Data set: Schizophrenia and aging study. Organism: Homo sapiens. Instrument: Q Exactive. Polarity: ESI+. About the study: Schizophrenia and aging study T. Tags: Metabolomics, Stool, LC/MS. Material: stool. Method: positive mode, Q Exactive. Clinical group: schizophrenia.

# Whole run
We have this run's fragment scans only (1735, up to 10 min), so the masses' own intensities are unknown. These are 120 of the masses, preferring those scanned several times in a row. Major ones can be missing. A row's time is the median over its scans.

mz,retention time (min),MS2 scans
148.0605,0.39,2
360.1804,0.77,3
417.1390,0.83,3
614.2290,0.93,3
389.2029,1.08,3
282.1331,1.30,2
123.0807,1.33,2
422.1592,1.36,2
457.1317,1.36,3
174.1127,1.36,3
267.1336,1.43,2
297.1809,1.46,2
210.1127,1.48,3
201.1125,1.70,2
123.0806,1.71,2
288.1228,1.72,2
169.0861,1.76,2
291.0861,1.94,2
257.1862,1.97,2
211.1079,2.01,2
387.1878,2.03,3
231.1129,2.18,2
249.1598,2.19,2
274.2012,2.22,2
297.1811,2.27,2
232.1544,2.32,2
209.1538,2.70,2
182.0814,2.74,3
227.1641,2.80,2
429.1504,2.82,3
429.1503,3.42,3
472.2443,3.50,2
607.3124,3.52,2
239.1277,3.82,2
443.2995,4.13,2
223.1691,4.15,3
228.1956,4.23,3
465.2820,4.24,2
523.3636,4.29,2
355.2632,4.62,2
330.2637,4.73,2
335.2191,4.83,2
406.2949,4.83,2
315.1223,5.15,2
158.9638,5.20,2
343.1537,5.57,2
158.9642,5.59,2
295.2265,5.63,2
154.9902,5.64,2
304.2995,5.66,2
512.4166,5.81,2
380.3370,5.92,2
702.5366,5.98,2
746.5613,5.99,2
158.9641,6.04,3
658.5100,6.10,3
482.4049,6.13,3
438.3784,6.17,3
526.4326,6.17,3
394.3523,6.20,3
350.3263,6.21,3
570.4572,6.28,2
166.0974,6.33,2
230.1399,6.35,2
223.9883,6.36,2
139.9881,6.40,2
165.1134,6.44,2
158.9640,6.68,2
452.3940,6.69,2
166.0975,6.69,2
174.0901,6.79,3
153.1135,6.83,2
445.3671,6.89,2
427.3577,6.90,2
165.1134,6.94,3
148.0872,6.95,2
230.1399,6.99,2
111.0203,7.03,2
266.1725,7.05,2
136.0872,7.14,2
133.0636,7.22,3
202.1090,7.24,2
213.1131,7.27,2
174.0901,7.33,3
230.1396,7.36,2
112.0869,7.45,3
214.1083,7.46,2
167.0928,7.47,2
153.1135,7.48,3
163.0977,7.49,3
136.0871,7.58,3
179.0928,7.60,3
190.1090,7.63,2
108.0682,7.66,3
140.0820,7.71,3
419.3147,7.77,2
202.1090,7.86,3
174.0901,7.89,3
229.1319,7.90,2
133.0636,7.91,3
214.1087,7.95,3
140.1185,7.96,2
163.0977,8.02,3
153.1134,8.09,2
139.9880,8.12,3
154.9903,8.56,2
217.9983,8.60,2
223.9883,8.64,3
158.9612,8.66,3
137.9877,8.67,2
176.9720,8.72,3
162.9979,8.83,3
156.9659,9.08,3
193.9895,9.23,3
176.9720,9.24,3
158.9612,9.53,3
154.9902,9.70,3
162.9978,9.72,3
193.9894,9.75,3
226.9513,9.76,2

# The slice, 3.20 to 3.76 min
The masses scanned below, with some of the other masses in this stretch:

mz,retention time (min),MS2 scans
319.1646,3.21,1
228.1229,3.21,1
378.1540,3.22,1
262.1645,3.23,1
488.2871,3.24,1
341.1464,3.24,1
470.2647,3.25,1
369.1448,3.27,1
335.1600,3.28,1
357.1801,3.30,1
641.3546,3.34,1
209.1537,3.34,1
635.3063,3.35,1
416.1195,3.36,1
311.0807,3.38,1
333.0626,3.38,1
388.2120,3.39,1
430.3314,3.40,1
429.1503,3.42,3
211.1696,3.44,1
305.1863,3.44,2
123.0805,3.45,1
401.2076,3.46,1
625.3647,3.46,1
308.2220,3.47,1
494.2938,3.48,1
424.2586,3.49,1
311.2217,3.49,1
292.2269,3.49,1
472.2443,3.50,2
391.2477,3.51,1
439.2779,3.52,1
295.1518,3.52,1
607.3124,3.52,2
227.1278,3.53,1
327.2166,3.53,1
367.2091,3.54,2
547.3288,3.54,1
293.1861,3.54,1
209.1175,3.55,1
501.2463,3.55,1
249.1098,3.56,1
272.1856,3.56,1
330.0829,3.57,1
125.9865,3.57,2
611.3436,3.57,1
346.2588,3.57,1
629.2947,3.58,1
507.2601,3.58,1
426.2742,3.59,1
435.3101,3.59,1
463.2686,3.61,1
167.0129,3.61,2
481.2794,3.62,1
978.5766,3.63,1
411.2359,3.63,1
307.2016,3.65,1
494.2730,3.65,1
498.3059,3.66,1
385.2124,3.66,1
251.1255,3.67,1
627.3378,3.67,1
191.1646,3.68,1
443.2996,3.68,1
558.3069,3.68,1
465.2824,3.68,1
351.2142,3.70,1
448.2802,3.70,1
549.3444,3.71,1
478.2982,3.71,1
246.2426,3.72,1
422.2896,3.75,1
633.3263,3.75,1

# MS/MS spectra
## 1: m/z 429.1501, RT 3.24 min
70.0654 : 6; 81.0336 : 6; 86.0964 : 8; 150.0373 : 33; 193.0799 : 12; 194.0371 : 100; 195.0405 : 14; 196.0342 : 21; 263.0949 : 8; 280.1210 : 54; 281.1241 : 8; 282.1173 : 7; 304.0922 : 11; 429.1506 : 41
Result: [M+H]+ of C22H25ClN4OS; best candidate, uncertain: CSc1ccccc1C(=N)N1CCN(CCc2cc3c(cc2Cl)NC(=O)C3)CC1. Estimated probability 0.61. Likely class: Indoles and derivatives.
Annotated peaks:
  429.1506 C22H26ClN4OS+ precursor
  304.0922 C17H19ClNS+
  280.1210 C14H19ClN3O+
  263.0949 C14H16ClN2O+
  196.0342 C13H8S+•
  194.0371 C10H9ClNO+
  193.0799 C10H13N2S+
  150.0373 C8H8NS+
  86.0964 C5H12N+
  81.0336 C5H5O+
  70.0654 C4H8N+
Ranked candidates for C22H25ClN4OS [M+H]+:
  61% CSc1ccccc1C(=N)N1CCN(CCc2cc3c(cc2Cl)NC(=O)C3)CC1
  39% other

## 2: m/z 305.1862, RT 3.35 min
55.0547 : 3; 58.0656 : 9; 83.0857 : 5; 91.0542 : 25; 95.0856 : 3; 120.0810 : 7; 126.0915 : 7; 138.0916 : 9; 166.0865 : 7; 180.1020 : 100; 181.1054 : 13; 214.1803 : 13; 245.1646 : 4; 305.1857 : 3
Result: Tentative formulas, best first: C17H25N2O3+, score 0.60. Top candidate: [M+H]+ of C17H24N2O3. Assuming C17H25N2O3+: assigned product ions: 180.1020 C10H14NO2+, 166.0865 C9H12NO2+, 138.0916 C8H12NO+, 126.0915 C7H12NO+, 120.0810 C8H10N+, 91.0542 C7H7+, 83.0857 C6H11+, 58.0656 C3H8N+.

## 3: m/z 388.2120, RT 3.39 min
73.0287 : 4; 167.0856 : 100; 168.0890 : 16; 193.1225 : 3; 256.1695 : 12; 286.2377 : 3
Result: Ion formula C22H30NO5+; adduct and structure open. Estimated probability 0.98.
Annotated peaks:
  256.1695 C17H22NO+
  167.0856 C13H11+
  73.0287 C3H5O2+

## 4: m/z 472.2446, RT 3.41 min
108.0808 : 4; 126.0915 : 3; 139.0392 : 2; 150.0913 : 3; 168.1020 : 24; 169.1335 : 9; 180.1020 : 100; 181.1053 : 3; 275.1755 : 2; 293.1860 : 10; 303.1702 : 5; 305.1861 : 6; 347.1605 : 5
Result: Ion formula probably C25H34N3O6+. Estimated probability 0.60.
Annotated peaks:
  347.1605 C18H23N2O5+
  305.1861 C17H25N2O3+
  303.1702 C17H23N2O3+
  293.1860 C16H25N2O3+
  180.1020 C10H14NO2+
  169.1335 C9H17N2O+
  168.1020 C9H14NO2+

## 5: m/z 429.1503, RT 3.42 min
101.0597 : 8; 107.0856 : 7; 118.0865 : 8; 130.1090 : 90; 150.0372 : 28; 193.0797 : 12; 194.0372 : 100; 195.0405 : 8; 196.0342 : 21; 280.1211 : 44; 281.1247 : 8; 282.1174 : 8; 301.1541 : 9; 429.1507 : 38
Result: [M+H]+ of C22H25ClN4OS; a weak lead is CSc1ccccc1C(=N)N1CCN(CCc2cc3c(cc2Cl)NC(=O)C3)CC1 or something close to it. Estimated probability 0.52. Likely class: Indoles and derivatives.
Annotated peaks:
  429.1507 C22H26ClN4OS+ precursor
  280.1211 C14H19ClN3O+
  196.0342 C13H8S+•
  194.0372 C10H9ClNO+
  193.0797 C10H13N2S+
  150.0372 C8H8NS+
  107.0856 C8H11+
Ranked candidates for C22H25ClN4OS [M+H]+:
  41% CSc1ccccc1C(=N)N1CCN(CCc2cc3c(cc2Cl)NC(=O)C3)CC1
  59% other

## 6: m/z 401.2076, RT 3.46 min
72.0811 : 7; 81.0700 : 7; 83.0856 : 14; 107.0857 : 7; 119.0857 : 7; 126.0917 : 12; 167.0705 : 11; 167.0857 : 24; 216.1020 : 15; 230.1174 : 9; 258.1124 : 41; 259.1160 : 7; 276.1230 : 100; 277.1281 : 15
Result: Ion formula C22H29N2O5+; adduct and structure open. Estimated probability 0.93.
Annotated peaks:
  276.1230 C15H18NO4+
  258.1124 C15H16NO3+
  230.1174 C14H16NO2+
  216.1020 C13H14NO2+
  167.0857 C13H11+
  167.0705 C9H11O3+
  126.0917 C7H12NO+
  119.0857 C9H11+
  107.0857 C8H11+
  83.0856 C6H11+
  81.0700 C6H9+
  72.0811 C4H10N+

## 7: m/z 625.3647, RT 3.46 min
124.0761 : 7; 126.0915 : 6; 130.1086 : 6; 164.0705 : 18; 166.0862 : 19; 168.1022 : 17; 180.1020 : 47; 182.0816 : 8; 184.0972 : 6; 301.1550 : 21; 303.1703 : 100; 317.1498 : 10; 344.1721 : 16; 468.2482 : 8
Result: Low-mass fragments fit 126.0915 C7H12NO+, 124.0761 C7H10NO+.

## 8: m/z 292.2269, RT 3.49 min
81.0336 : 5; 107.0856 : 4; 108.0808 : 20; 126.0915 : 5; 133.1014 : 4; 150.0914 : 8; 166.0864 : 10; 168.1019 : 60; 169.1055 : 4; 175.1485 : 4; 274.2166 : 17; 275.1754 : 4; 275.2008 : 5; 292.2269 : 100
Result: Ion formula C18H30NO2+; adduct and structure open. Estimated probability 0.99.
Annotated peaks:
  292.2269 C18H30NO2+ precursor
  275.2008 C18H27O2+ (NH3 lost)
  274.2166 C18H28NO+ (H2O lost)
  175.1485 C13H19+
  168.1019 C9H14NO2+
  166.0864 C9H12NO2+
  150.0914 C9H12NO+
  133.1014 C10H13+
  126.0915 C7H12NO+
  108.0808 C7H10N+
  107.0856 C8H11+
  81.0336 C5H5O+

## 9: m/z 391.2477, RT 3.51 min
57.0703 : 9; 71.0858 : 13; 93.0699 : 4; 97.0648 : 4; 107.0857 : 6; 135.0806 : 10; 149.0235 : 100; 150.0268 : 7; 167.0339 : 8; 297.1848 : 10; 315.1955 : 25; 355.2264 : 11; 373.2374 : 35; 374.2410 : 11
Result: Ion formula C23H35O5+; adduct and structure open. Estimated probability 1.00.
Annotated peaks:
  373.2374 C23H33O4+ (H2O lost)
  355.2264 C23H31O3+ (2 H2O lost)
  315.1955 C20H27O3+ (C3H8O2 lost)
  297.1848 C20H25O2+
  167.0339 C8H7O4+
  149.0235 C8H5O3+
  135.0806 C9H11O+
  107.0857 C8H11+
  93.0699 C7H9+
  71.0858 C5H11+
  57.0703 C4H9+

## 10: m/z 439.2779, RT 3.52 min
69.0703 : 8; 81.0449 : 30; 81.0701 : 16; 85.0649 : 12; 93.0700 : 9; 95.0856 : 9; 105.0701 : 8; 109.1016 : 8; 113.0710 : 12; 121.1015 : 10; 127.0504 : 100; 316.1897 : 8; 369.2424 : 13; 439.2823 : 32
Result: Low-mass fragments fit 127.0504 C5H7N2O2+, 121.1015 C9H13+, 113.0710 C5H9N2O+, 109.1016 C8H13+, 105.0701 C8H9+, 95.0856 C7H11+, 93.0700 C7H9+, 85.0649 C5H9O+, 81.0701 C6H9+, 81.0449 C4H5N2+, 69.0703 C5H9+.

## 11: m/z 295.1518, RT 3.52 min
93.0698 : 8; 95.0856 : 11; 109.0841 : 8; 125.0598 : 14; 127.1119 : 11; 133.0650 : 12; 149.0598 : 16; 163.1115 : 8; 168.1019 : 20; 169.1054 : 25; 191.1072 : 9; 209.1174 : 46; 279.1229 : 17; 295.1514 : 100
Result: Ion formula probably C14H24NaO5+. Another ion of the same compound would help confirm this. Estimated probability 0.86.
Annotated peaks:
  295.1514 C14H24NaO5+ precursor
  209.1174 C12H17O3+
  191.1072 C12H15O2+
  163.1115 C11H15O+
  149.0598 C9H9O2+
  133.0650 C9H9O+
  127.1119 C8H15O+
  125.0598 C7H9O2+
  95.0856 C7H11+
  93.0698 C7H9+

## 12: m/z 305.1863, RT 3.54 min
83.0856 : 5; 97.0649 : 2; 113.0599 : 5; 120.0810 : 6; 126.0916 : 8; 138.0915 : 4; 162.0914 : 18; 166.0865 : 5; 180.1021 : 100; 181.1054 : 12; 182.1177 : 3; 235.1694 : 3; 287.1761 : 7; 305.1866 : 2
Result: Tentative formulas, best first: C17H25N2O3+, score 0.89. Top candidate: [M+H]+ of C17H24N2O3. Assuming C17H25N2O3+: peaks explained: 287.1761 C17H23N2O2+, 180.1021 C10H14NO2+, 166.0865 C9H12NO2+, 162.0914 C10H12NO+, 138.0915 C8H12NO+, 126.0916 C7H12NO+, 120.0810 C8H10N+, 113.0599 C6H9O2+, 83.0856 C6H11+.

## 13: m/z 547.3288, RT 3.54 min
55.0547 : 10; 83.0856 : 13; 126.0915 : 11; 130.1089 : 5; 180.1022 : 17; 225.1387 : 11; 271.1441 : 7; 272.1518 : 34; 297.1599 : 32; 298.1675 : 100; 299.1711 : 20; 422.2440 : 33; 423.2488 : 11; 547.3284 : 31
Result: Low-mass fragments fit 126.0915 C7H12NO+, 83.0856 C6H11+, 55.0547 C4H7+.

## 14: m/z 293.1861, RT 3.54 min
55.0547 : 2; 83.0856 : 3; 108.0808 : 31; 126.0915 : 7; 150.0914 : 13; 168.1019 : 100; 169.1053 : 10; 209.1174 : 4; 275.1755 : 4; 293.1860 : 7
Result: Ion formula C16H25N2O3+; adduct and structure open. Estimated probability 0.98.
Annotated peaks:
  293.1860 C16H25N2O3+ precursor
  168.1019 C9H14NO2+
  150.0914 C9H12NO+
  126.0915 C7H12NO+
  108.0808 C7H10N+

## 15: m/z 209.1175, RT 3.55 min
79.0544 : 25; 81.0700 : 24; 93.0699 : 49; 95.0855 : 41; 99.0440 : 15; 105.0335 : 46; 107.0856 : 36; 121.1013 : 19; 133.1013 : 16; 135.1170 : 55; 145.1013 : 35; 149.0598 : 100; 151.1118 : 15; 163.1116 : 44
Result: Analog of Dihydroactinidiolide (CC1(C)CCCC2(C)OC(=O)C=C12); mass difference +27.9949, +CO. 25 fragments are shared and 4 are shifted. That gives C12H16O3 ([M+H]+). The formula is firmer than the structure.
Annotated peaks:
  163.1116 C11H15O+ (CH2O2 lost)
  149.0598 C9H9O2+ (C3H8O lost)
  145.1013 C11H13+ (CH2O2 + H2O lost)
  135.1170 C10H15+ (C2H2O3 lost)
  121.1013 C9H13+ (C3H4O3 lost)
  107.0856 C8H11+
  105.0335 C7H5O+
  95.0855 C7H11+
  93.0699 C7H9+
  81.0700 C6H9+
  79.0544 C6H7+

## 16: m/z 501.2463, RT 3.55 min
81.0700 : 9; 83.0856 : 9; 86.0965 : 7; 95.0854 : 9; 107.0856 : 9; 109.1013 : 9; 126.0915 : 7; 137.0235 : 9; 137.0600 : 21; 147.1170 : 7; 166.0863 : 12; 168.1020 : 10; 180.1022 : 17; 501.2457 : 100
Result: Low-mass fragments fit 147.1170 C11H15+, 126.0915 C7H12NO+, 109.1013 C8H13+, 107.0856 C8H11+, 95.0854 C7H11+, 86.0965 C5H12N+, 83.0856 C6H11+, 81.0700 C6H9+.

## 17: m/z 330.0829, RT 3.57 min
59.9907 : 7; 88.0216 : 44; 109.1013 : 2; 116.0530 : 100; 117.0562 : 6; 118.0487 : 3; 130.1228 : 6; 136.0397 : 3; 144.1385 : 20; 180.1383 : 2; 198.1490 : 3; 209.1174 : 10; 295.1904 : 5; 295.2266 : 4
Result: Ion formula probably C14H20NO4S2+. Estimated probability 0.62.
Annotated peaks:
  209.1174 C12H17O3+
  130.1228 C7H16NO+
  116.0530 C5H10NS+
  88.0216 C3H6NS+
  59.9907 CH2NS+

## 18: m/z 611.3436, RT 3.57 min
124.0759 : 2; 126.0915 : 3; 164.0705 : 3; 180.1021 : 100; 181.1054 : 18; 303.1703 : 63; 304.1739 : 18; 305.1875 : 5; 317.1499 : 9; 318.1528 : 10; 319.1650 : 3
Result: Ion formula probably C33H47N4O7+. Estimated probability 0.88. Likely class: Tetrapyrroles and derivatives.
Annotated peaks:
  317.1499 C17H21N2O4+
  305.1875 C17H25N2O3+
  303.1703 C17H23N2O3+
  180.1021 C10H14NO2+

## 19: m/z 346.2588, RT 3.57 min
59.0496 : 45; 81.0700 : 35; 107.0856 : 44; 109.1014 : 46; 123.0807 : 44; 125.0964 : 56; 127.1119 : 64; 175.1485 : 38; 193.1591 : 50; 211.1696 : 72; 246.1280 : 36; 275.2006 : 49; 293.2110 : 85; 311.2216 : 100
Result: Ion formula C18H36NO5+; adduct and structure open. Estimated probability 0.96.
Annotated peaks:
  311.2216 C18H31O4+ (H2O + NH3 lost)
  293.2110 C18H29O3+ (2 H2O + NH3 lost)
  275.2006 C18H27O2+
  211.1696 C13H23O2+
  175.1485 C13H19+
  127.1119 C8H15O+
  125.0964 C8H13O+
  123.0807 C8H11O+
  109.1014 C8H13+
  107.0856 C8H11+
  81.0700 C6H9+
  59.0496 C3H7O+

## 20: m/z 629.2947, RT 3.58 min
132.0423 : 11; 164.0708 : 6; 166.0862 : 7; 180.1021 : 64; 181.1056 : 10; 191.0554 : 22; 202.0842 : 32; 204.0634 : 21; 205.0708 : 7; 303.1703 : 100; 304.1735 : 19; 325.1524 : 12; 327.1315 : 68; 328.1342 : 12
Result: Ion formula probably C33H42N4NaO7+. Estimated probability 0.56.
Annotated peaks:
  325.1524 C17H22N2NaO3+
  303.1703 C17H23N2O3+
  205.0708 C8H13O6+
  204.0634 C9H11NNaO3+
  202.0842 C10H13NNaO2+
  191.0554 C7H11O6+
  180.1021 C10H14NO2+
  166.0862 C9H12NO2+
  164.0708 C9H10NO2+
  132.0423 C6H7NNaO+

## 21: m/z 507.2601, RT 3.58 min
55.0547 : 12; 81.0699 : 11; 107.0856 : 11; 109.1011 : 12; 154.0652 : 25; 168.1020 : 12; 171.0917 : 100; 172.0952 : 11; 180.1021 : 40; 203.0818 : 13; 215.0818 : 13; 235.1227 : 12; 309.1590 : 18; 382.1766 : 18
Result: Ion formula probably C28H35N4O5+. Estimated probability 0.54.
Annotated peaks:
  382.1766 C21H24N3O4+
  309.1590 C19H21N2O2+
  235.1227 C16H15N2+
  215.0818 C12H11N2O2+
  203.0818 C11H11N2O2+
  180.1021 C10H14NO2+
  171.0917 C11H11N2+
  168.1020 C9H14NO2+
  154.0652 C11H8N+
  109.1011 C8H13+
  107.0856 C8H11+
  81.0699 C6H9+
  55.0547 C4H7+

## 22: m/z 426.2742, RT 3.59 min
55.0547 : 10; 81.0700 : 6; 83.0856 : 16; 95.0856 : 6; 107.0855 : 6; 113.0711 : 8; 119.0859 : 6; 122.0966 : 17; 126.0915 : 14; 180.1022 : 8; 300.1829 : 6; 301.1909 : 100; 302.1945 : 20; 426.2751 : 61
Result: Low-mass fragments fit 126.0915 C7H12NO+, 122.0966 C8H12N+, 119.0859 C9H11+, 113.0711 C5H9N2O+, 107.0855 C8H11+, 95.0856 C7H11+, 83.0856 C6H11+, 81.0700 C6H9+, 55.0547 C4H7+. Tentative formulas, best first: C25H36N3O3+, score 0.22.

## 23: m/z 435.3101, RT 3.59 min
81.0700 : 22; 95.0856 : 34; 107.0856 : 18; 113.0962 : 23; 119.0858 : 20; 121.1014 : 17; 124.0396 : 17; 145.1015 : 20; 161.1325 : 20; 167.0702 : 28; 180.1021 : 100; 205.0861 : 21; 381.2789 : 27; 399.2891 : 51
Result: Ion formula probably C26H43O5+. Estimated probability 0.70.
Annotated peaks:
  399.2891 C26H39O3+ (2 H2O lost)
  381.2789 C26H37O2+ (3 H2O lost)
  205.0861 C12H13O3+
  167.0702 C9H11O3+
  161.1325 C12H17+
  145.1015 C11H13+
  121.1014 C9H13+
  119.0858 C9H11+
  113.0962 C7H13O+
  107.0856 C8H11+
  95.0856 C7H11+
  81.0700 C6H9+

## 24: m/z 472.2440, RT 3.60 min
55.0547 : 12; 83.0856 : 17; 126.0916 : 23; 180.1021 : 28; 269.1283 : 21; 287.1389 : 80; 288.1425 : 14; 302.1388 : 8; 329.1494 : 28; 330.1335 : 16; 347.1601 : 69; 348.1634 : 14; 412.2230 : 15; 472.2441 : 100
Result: C25H34N3O6+; most likely C25H33N3O6 as [M+H]+. No structure assigned. Estimated probability 0.92. Likely class: Tetrapyrroles and derivatives.
Annotated peaks:
  472.2441 C25H34N3O6+ precursor
  412.2230 C23H30N3O4+ (C2H4O2 lost)
  347.1601 C18H23N2O5+
  330.1335 C18H20NO5+
  329.1494 C18H21N2O4+
  302.1388 C17H20NO4+
  287.1389 C16H19N2O3+
  269.1283 C16H17N2O2+
  180.1021 C10H14NO2+
  126.0916 C7H12NO+
  83.0856 C6H11+
  55.0547 C4H7+

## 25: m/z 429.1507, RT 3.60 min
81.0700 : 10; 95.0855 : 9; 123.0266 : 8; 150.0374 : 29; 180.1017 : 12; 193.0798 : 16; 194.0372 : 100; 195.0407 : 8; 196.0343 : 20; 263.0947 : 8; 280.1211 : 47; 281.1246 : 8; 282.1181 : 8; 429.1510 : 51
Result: [M+H]+ of C22H25ClN4OS; a weak lead is CSc1ccccc1C(=N)N1CCN(CCc2cc3c(cc2Cl)NC(=O)C3)CC1 or something close to it. Estimated probability 0.52. Likely class: Indoles and derivatives.
Annotated peaks:
  429.1510 C22H26ClN4OS+ precursor
  280.1211 C14H19ClN3O+
  263.0947 C14H16ClN2O+
  196.0343 C13H8S+•
  194.0372 C10H9ClNO+
  193.0798 C10H13N2S+
  150.0374 C8H8NS+
  123.0266 C7H7S+
  95.0855 C7H11+
  81.0700 C6H9+
Ranked candidates for C22H25ClN4OS [M+H]+:
  41% CSc1ccccc1C(=N)N1CCN(CCc2cc3c(cc2Cl)NC(=O)C3)CC1
  59% other

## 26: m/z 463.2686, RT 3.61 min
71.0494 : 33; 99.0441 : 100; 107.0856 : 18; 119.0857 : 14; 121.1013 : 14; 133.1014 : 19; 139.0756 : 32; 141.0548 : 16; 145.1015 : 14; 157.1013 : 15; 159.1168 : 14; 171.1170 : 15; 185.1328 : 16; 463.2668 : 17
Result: Ion formula C26H39O7+; adduct and structure open. Estimated probability 1.00.
Annotated peaks:
  463.2668 C26H39O7+ precursor
  185.1328 C14H17+
  171.1170 C13H15+
  159.1168 C12H15+
  157.1013 C12H13+
  145.1015 C11H13+
  141.0548 C7H9O3+
  139.0756 C8H11O2+
  133.1014 C10H13+
  121.1013 C9H13+
  119.0857 C9H11+
  107.0856 C8H11+
  99.0441 C5H7O2+
  71.0494 C4H7O+

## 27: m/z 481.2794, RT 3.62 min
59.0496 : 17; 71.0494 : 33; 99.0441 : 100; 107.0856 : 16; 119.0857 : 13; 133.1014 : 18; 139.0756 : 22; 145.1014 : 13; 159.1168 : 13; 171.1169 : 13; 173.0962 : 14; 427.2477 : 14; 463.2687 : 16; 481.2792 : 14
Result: Ion formula probably C26H41O8+. Estimated probability 0.84.
Annotated peaks:
  481.2792 C26H41O8+ precursor
  463.2687 C26H39O7+ (H2O lost)
  427.2477 C26H35O5+ (3 H2O lost)
  173.0962 C12H13O+
  171.1169 C13H15+
  159.1168 C12H15+
  145.1014 C11H13+
  139.0756 C8H11O2+
  133.1014 C10H13+
  119.0857 C9H11+
  107.0856 C8H11+
  99.0441 C5H7O2+
  71.0494 C4H7O+
  59.0496 C3H7O+

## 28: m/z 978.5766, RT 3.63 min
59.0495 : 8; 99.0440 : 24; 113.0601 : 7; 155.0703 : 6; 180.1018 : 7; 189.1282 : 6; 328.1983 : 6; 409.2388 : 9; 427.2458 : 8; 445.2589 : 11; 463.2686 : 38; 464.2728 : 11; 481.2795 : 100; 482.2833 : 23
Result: C52H84NO16+; most likely C26H40O8 as [2M+NH4]+. No structure assigned. Another ion of the same compound would help confirm this. Estimated probability 0.74.
Annotated peaks:
  481.2795 C26H41O8+
  463.2686 C26H39O7+
  445.2589 C26H37O6+
  409.2388 C26H33O4+
  328.1983 C13H30NO8+
  189.1282 C13H17O+
  180.1018 C10H14NO2+
  155.0703 C8H11O3+
  113.0601 C6H9O2+
  99.0440 C5H7O2+
  59.0495 C3H7O+

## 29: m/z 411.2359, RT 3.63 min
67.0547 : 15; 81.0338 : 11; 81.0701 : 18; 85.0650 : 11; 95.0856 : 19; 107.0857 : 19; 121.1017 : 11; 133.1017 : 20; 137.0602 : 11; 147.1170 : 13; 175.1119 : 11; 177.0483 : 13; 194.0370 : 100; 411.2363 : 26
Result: Low-mass fragments fit 147.1170 C11H15+, 137.0602 C8H9O2+, 133.1017 C10H13+, 121.1017 C9H13+, 107.0857 C8H11+, 95.0856 C7H11+, 85.0650 C5H9O+, 81.0701 C6H9+, 81.0338 C5H5O+, 67.0547 C5H7+. Tentative formulas, best first: C22H35O7+, score 0.16; C20H36NaO7+, score 0.15. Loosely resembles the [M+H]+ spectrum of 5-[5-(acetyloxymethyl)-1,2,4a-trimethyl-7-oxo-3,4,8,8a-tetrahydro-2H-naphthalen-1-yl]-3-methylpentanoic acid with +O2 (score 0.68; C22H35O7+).

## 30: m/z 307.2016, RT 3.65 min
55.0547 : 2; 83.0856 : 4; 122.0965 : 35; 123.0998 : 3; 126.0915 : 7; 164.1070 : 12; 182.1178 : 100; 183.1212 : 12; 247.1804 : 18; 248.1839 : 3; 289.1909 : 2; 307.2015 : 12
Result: Ion formula probably C17H27N2O3+. Estimated probability 0.51.
Annotated peaks:
  307.2015 C17H27N2O3+ precursor
  247.1804 C15H23N2O+ (C2H4O2 lost)
  182.1178 C10H16NO2+
  164.1070 C10H14NO+
  126.0915 C7H12NO+
  122.0965 C8H12N+
  83.0856 C6H11+

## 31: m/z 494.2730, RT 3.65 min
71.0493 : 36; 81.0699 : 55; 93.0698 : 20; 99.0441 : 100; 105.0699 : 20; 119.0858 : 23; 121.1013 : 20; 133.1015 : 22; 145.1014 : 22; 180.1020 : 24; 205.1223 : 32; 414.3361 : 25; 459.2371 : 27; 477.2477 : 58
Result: Ion formula probably C26H40NO8+. Another ion of the same compound would help confirm this. Estimated probability 0.69.
Annotated peaks:
  477.2477 C26H37O8+ (NH3 lost)
  459.2371 C26H35O7+ (H2O + NH3 lost)
  205.1223 C13H17O2+
  180.1020 C10H14NO2+
  145.1014 C11H13+
  133.1015 C10H13+
  121.1013 C9H13+
  119.0858 C9H11+
  105.0699 C8H9+
  99.0441 C5H7O2+
  93.0698 C7H9+
  81.0699 C6H9+
  71.0493 C4H7O+

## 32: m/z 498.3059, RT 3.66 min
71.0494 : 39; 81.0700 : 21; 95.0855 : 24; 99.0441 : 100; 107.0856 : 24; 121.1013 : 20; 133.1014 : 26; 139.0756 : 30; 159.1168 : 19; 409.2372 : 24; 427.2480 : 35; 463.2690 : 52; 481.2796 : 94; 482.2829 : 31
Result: Elutes with scan 28, and the two masses fit one molecule, C26H40O8, as [2M+NH4]+ there and [M+NH4]+ here. So this ion is probably C26H44NO8+.
Annotated peaks:
  481.2796 C26H41O8+ (NH3 lost)
  463.2690 C26H39O7+ (H2O + NH3 lost)
  427.2480 C26H35O5+
  409.2372 C26H33O4+
  159.1168 C12H15+
  139.0756 C8H11O2+
  133.1014 C10H13+
  121.1013 C9H13+
  107.0856 C8H11+
  99.0441 C5H7O2+
  95.0855 C7H11+
  81.0700 C6H9+
  71.0494 C4H7O+

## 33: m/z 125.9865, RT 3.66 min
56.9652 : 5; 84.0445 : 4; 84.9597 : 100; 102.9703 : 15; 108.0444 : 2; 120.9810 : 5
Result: Likely calcium adduct ion: CaC3H4NO2+. Estimated probability 0.65.

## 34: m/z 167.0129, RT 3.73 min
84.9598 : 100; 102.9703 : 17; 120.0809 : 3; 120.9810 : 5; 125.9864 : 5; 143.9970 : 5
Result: Reads as inorganic or metal-containing ion. Estimated probability 0.80.

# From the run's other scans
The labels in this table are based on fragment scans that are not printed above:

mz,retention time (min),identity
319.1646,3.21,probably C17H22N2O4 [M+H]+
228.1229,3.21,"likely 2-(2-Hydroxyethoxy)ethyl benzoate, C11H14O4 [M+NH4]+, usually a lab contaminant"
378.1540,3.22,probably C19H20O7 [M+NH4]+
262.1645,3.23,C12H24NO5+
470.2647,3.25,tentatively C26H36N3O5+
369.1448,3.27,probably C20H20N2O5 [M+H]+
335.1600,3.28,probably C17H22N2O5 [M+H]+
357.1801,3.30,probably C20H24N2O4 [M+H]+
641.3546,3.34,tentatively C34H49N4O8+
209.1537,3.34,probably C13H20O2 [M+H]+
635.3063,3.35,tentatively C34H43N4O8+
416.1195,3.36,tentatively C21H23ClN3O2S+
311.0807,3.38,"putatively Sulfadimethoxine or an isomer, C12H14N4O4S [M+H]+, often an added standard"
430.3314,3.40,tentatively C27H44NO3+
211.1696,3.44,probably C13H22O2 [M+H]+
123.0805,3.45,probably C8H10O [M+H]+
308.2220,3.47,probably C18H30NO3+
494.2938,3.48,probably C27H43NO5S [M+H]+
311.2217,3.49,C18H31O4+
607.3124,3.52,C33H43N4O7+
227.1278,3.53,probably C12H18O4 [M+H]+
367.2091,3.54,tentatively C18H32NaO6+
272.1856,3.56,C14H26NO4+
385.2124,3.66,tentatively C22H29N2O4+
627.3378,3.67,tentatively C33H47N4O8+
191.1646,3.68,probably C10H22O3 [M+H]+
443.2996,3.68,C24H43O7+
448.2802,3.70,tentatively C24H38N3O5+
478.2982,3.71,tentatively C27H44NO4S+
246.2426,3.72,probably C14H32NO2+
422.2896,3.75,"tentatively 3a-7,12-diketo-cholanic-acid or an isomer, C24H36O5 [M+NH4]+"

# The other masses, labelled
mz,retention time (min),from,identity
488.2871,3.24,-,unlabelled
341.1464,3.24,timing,probably [M+Na]+ of the molecule that gives 319.1646 (C17H22N2O4)
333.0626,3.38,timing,"probably [M+Na]+ of the molecule that gives 311.0807 (putatively Sulfadimethoxine or an isomer), often an added standard"
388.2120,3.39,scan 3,C22H30NO5+
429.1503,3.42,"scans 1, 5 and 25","tentatively CSc1ccccc1C(=N)N1CCN(CCc2cc3c(cc2Cl)NC(=O)C3)CC1, C22H25ClN4OS [M+H]+"
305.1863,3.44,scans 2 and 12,unlabelled
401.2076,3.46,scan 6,C22H29N2O5+
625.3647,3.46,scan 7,unlabelled
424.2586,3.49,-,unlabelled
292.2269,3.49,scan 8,C18H30NO2+
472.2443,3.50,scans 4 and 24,probably C25H33N3O6 [M+H]+
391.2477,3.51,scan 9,C23H35O5+
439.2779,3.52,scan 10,unlabelled
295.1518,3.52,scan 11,tentatively C14H24NaO5+
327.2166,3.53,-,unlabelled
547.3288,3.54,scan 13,unlabelled
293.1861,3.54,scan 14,C16H25N2O3+
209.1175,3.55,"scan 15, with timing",probably [M+H-H2O]+ of the molecule that gives 227.1278 (C12H18O4)
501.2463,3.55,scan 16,unlabelled
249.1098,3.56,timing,probably [M+Na]+ of the molecule that gives 227.1278 (C12H18O4)
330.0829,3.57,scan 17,tentatively C14H20NO4S2+
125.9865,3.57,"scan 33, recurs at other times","probably a calcium adduct ion (perhaps background, or a peak's tail)"
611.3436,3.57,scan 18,tentatively C33H47N4O7+
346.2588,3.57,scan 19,C18H36NO5+
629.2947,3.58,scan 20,tentatively C33H42N4NaO7+
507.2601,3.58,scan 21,tentatively C28H35N4O5+
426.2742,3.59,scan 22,unlabelled
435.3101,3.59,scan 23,tentatively C26H43O5+
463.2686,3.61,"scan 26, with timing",probably [M+H-H2O]+ of the molecule that gives 498.3059 (C26H40O8)
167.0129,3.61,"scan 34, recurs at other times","probably an inorganic or metal-containing ion (perhaps background, or a peak's tail)"
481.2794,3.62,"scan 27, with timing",probably [M+H]+ of the molecule that gives 498.3059 (C26H40O8)
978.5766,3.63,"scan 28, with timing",probably [2M+NH4]+ of the molecule that gives 498.3059 (C26H40O8)
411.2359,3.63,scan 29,unlabelled
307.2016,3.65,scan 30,tentatively C17H27N2O3+
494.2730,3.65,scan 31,tentatively C26H40NO8+
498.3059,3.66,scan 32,probably C26H40O8 [M+NH4]+
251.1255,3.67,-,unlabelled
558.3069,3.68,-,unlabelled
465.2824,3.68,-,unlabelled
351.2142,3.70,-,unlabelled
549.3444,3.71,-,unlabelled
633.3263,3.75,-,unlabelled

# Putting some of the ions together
- At 3.21 min, 2 masses probably come from one molecule, C17H22N2O4: 319.1646 [M+H]+ and 341.1464 [M+Na]+.
- At 3.38 min, 2 masses probably come from one molecule, putatively Sulfadimethoxine or an isomer (C12H14N4O4S), often an added standard: 311.0807 [M+H]+ and 333.0626 [M+Na]+.
- At 3.53 min, 3 masses probably come from one molecule, C12H18O4: 227.1278 [M+H]+, 249.1098 [M+Na]+ and 209.1175 [M+H-H2O]+.
- At 3.66 min, 4 masses probably come from one molecule, C26H40O8: 498.3059 [M+NH4]+, 481.2794 [M+H]+, 463.2686 [M+H-H2O]+ and 978.5766 [2M+NH4]+.